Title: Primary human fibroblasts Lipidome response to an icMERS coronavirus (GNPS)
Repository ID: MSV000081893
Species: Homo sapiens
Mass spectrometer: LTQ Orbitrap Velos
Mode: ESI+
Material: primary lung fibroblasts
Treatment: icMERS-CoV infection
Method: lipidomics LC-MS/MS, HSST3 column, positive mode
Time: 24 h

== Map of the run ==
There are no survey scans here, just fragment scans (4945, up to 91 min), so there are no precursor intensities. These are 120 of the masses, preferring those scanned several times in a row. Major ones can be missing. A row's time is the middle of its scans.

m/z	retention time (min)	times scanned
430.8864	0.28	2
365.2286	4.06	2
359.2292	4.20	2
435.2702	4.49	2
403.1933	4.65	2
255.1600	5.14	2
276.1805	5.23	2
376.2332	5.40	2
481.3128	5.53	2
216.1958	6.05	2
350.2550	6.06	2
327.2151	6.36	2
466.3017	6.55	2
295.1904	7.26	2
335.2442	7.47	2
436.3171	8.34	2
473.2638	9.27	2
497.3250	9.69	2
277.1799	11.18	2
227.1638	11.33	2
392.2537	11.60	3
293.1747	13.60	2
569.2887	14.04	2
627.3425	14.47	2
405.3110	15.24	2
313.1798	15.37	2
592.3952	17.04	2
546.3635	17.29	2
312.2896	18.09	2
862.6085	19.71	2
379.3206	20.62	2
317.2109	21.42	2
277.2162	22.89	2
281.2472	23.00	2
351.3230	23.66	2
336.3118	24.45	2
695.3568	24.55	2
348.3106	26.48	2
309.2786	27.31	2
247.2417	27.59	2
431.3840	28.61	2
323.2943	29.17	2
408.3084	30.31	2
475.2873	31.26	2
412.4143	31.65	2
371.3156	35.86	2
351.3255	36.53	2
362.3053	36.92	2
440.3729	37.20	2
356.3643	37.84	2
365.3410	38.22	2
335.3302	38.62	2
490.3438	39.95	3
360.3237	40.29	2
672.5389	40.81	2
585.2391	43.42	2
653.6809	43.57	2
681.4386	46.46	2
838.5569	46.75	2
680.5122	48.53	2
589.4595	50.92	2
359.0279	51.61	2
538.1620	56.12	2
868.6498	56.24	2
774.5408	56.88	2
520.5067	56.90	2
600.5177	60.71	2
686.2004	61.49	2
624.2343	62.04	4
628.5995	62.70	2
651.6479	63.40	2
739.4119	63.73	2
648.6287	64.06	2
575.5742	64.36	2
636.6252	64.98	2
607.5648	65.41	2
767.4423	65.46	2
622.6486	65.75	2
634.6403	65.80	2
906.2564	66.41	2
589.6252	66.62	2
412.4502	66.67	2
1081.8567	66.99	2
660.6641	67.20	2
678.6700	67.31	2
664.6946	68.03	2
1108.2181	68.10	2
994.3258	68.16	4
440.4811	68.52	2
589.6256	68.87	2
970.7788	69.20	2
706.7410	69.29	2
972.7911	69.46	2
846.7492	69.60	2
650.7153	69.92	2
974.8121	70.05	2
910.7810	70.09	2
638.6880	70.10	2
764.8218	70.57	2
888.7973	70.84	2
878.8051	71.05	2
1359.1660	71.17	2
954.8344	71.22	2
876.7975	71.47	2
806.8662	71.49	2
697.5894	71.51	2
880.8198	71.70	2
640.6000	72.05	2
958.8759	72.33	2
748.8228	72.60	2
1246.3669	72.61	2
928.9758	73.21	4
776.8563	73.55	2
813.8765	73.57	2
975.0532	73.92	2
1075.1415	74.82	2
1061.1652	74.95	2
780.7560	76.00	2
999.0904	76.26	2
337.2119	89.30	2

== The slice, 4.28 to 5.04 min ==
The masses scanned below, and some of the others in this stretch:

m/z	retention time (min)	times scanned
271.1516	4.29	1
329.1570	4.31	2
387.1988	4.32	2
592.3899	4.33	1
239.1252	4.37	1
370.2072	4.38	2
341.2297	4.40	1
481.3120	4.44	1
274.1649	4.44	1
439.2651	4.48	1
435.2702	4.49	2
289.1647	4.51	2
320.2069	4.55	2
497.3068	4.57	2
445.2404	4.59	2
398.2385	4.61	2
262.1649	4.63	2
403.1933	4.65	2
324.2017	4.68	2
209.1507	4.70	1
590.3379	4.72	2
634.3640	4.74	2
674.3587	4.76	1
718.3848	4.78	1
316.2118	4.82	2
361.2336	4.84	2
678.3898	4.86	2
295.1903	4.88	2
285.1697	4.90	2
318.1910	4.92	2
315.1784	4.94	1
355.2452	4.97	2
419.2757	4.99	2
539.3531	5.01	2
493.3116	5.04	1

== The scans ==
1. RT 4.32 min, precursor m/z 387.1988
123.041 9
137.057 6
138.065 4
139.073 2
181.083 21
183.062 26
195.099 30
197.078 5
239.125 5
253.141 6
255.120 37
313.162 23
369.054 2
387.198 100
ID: Assigned ions: 255.120 C11H20NaO5+, 195.099 C9H16NaO3+, 183.062 C7H12NaO4+, 181.083 C8H14NaO3+. Ion C17H32NaO8+, likely [M+Na]+ of C17H32O8; structure open.

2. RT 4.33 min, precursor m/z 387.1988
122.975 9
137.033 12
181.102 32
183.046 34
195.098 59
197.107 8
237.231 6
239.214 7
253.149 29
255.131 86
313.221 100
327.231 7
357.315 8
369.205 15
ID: Best ion formula, uncertain: C17H32NaO8+. A better scan would help confirm this. Much of the strong signal is not assigned to this ion.

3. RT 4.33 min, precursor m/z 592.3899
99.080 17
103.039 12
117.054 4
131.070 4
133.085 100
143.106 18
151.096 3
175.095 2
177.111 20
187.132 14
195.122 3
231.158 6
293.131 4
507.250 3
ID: Best ion formula, uncertain: C26H58NO13+.
Candidates for C26H54O13 [M+NH4]+, with the chance of each:
- OCCOCCOCCOCCOCCOCCCCOCCOCCOCCOCCOCCOCCO: 0.15
- none of these: 0.85

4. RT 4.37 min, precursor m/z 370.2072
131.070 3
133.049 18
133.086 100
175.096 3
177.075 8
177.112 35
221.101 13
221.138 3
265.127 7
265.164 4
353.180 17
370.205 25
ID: Precursor loses NH3 to 353.180. Tentative formulas, best first: C15H32NO9+ 0.53. The first would be C15H28O9 as [M+NH4]+. If C15H32NO9+: peaks explained: 353.180 C15H29O9+, 221.101 C9H17O6+, 177.112 C8H17O4+, 177.075 C7H13O5+, 133.086 C6H13O3+, 133.049 C5H9O4+. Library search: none.

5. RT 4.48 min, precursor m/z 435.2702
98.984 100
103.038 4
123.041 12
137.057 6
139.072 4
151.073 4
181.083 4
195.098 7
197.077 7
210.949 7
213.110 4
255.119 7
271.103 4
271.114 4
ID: Tentative formulas, best first: C23H40NaO6+ 0.11. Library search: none.

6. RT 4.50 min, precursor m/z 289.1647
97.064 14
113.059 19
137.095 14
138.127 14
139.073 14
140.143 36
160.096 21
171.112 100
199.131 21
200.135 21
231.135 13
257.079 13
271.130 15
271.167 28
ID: Fragments with one fitting formula: 140.143 C9H18N+, 138.127 C9H16N+. Tentative formulas, best first: C15H21N4O2+ 0.42. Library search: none.

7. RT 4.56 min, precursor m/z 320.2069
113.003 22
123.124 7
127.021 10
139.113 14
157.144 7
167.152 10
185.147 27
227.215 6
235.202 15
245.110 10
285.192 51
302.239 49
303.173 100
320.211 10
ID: The ion is C15H30NO6+. A better scan would help confirm this. Much of the strong signal is not assigned to this ion.

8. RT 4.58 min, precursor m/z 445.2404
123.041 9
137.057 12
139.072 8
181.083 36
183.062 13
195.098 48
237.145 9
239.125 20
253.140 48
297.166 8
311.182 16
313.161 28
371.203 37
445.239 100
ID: Best ion formula, uncertain: C20H38NaO9+.

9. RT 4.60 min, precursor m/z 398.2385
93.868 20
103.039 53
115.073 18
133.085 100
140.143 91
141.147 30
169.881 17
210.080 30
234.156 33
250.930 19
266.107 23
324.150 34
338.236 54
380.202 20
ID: Best ion formula, uncertain: C17H36NO9+. Another ion of the same compound would help confirm this.

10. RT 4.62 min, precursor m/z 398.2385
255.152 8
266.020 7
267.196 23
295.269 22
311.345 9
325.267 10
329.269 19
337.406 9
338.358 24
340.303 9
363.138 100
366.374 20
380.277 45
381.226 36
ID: Best ion formula, uncertain: C17H36NO9+. Another ion of the same compound would help confirm this. Much of the strong signal is not assigned to this ion.

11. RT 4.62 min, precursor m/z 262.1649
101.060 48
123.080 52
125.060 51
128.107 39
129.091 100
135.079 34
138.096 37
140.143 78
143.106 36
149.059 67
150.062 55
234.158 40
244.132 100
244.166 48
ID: Best ion formula, uncertain: C12H24NO5+. The call may need more than this one scan.

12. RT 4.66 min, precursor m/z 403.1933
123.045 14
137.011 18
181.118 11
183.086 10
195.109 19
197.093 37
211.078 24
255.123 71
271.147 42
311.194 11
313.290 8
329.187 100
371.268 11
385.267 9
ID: Best ion formula, uncertain: C17H32NaO9+. A better scan would help confirm this. Much of the strong signal is not assigned to this ion.

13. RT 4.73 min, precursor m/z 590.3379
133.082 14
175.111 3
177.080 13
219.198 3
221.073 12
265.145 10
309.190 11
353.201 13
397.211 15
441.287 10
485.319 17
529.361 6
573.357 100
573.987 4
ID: The ion is C25H52NO14+. A better scan would help confirm this. Much of the strong signal is not assigned to this ion.

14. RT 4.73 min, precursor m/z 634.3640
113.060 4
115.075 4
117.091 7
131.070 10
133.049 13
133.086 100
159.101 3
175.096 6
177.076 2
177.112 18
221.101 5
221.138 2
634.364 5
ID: Ion C27H56NO15+, likely [M+NH4]+ of C27H52O15; structure open.
Candidates for C27H52O15 [M+NH4]+, with the chance of each:
- C=COCCOCCOCCOCCOCCOCCOCCOCCOCCOCCOCCOCCOC(=O)O (in silico): 0.09
- CC(=O)OCCOCCOCCOCCOCCOCCOCCOCCOCCOCCOCCOCCC(=O)O: 0.03
- C=COC(=O)OCCOCCOCCOCCOCCOCCOCCOCCOCCOCCOCCOCCO (in silico): 0.03
- none of these: 0.85

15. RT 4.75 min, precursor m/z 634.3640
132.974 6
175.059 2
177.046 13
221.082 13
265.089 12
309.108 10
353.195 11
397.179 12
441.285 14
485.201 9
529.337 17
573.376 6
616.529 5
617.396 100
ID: The ion is C27H56NO15+. A better scan would help confirm this. Much of the strong signal is not assigned to this ion.

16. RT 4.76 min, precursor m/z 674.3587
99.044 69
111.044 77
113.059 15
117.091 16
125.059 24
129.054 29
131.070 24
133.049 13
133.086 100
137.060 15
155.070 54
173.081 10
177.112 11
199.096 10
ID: Assigned product ions: 155.070 C8H11O3+, 133.086 C6H13O3+, 129.054 C6H9O3+, 125.059 C7H9O2+, 111.044 C6H7O2+, 99.044 C5H7O2+. Ion C29H56NO16+, likely [M+NH4]+ of C29H52O16; structure open.

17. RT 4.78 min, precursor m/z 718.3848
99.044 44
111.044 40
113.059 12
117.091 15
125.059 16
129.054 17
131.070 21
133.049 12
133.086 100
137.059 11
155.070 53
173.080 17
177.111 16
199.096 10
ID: Peaks explained: 155.070 C8H11O3+, 133.086 C6H13O3+, 99.044 C5H7O2+. Ion C31H60NO17+, likely [M+NH4]+ of C31H56O17; structure open.

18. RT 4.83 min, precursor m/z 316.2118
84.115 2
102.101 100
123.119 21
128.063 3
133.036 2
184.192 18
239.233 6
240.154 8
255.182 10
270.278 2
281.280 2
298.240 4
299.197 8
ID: The ion is C16H30NO5+. A better scan would help confirm this. Much of the strong signal is not assigned to this ion.

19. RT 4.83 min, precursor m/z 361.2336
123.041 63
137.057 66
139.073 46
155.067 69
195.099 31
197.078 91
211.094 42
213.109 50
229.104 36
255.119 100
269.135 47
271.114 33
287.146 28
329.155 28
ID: No confident formula. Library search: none.

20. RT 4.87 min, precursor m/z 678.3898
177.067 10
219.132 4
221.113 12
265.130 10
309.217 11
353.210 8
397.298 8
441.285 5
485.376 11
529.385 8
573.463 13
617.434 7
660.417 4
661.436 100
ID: The ion is C29H60NO16+. A better scan would help confirm this. Much of the strong signal is not assigned to this ion.

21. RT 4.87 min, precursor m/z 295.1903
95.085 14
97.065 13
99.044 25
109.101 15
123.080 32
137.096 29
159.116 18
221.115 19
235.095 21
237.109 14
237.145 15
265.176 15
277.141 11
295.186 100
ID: Fragments with one fitting formula: 159.116 C12H15+, 109.101 C8H13+, 95.085 C7H11+. No confident formula. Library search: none.

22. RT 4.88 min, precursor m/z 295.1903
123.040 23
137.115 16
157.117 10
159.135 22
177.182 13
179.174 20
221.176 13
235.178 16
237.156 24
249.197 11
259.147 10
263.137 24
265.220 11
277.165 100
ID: The ion is C17H27O4+. A better scan would help confirm this. Much of the strong signal is not assigned to this ion.

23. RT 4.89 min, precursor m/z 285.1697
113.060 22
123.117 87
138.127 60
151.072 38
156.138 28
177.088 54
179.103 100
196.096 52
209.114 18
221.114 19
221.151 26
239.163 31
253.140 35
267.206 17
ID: Precursor loses CH2O2 to 239.163, C6H10O5 to 123.117. Best ion formula, uncertain: C15H25O5+. Another ion of the same compound would help confirm this.

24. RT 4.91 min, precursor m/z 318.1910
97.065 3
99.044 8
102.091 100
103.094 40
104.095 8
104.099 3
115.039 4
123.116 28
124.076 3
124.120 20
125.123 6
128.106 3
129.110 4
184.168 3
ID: Best ion formula, uncertain: C15H28NO6+. A better scan would help confirm this.

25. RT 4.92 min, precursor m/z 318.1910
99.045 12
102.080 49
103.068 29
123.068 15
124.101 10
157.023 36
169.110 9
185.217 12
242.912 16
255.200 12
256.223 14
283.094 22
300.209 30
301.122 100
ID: Best ion formula, uncertain: C15H28NO6+. A better scan would help confirm this. Much of the strong signal is not assigned to this ion.

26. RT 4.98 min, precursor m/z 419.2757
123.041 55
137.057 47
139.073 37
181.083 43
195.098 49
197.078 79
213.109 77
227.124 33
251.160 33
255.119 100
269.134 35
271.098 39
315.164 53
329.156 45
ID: No confident formula. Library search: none.

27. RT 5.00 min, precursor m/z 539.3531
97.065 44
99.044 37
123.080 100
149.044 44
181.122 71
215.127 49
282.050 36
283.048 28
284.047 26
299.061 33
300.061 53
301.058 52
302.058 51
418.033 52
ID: No confident formula. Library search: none.

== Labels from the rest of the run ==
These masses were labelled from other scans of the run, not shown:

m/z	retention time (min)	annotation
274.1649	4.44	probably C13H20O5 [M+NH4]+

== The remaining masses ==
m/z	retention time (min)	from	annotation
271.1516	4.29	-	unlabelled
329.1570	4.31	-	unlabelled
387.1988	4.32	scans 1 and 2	probably C17H32O8 [M+Na]+
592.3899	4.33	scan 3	tentatively C26H58NO13+
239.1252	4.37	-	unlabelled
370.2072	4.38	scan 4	unlabelled
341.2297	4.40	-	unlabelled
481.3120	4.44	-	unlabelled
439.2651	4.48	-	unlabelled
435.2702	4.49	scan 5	unlabelled
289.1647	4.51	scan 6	unlabelled
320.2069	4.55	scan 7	probably C15H30NO6+ (the spectrum may be mixed)
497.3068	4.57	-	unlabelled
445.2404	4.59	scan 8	tentatively C20H38NaO9+
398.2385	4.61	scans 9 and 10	tentatively C17H36NO9+
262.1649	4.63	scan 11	tentatively C12H24NO5+
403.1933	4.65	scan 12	tentatively C17H32NaO9+ (the spectrum may be mixed)
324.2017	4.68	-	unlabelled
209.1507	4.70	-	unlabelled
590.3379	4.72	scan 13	probably C25H52NO14+ (the spectrum may be mixed)
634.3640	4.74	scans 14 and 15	probably C27H52O15 [M+NH4]+
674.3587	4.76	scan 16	probably C29H52O16 [M+NH4]+
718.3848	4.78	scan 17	probably C31H56O17 [M+NH4]+
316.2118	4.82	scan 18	probably C16H30NO5+ (the spectrum may be mixed)
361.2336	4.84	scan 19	unlabelled
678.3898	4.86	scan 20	probably C29H60NO16+ (the spectrum may be mixed)
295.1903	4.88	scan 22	probably C17H27O4+ (the spectrum may be mixed)
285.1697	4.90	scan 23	tentatively C15H25O5+
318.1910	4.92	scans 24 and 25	tentatively C15H28NO6+
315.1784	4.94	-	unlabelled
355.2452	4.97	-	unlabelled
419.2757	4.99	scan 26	unlabelled
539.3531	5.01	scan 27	unlabelled
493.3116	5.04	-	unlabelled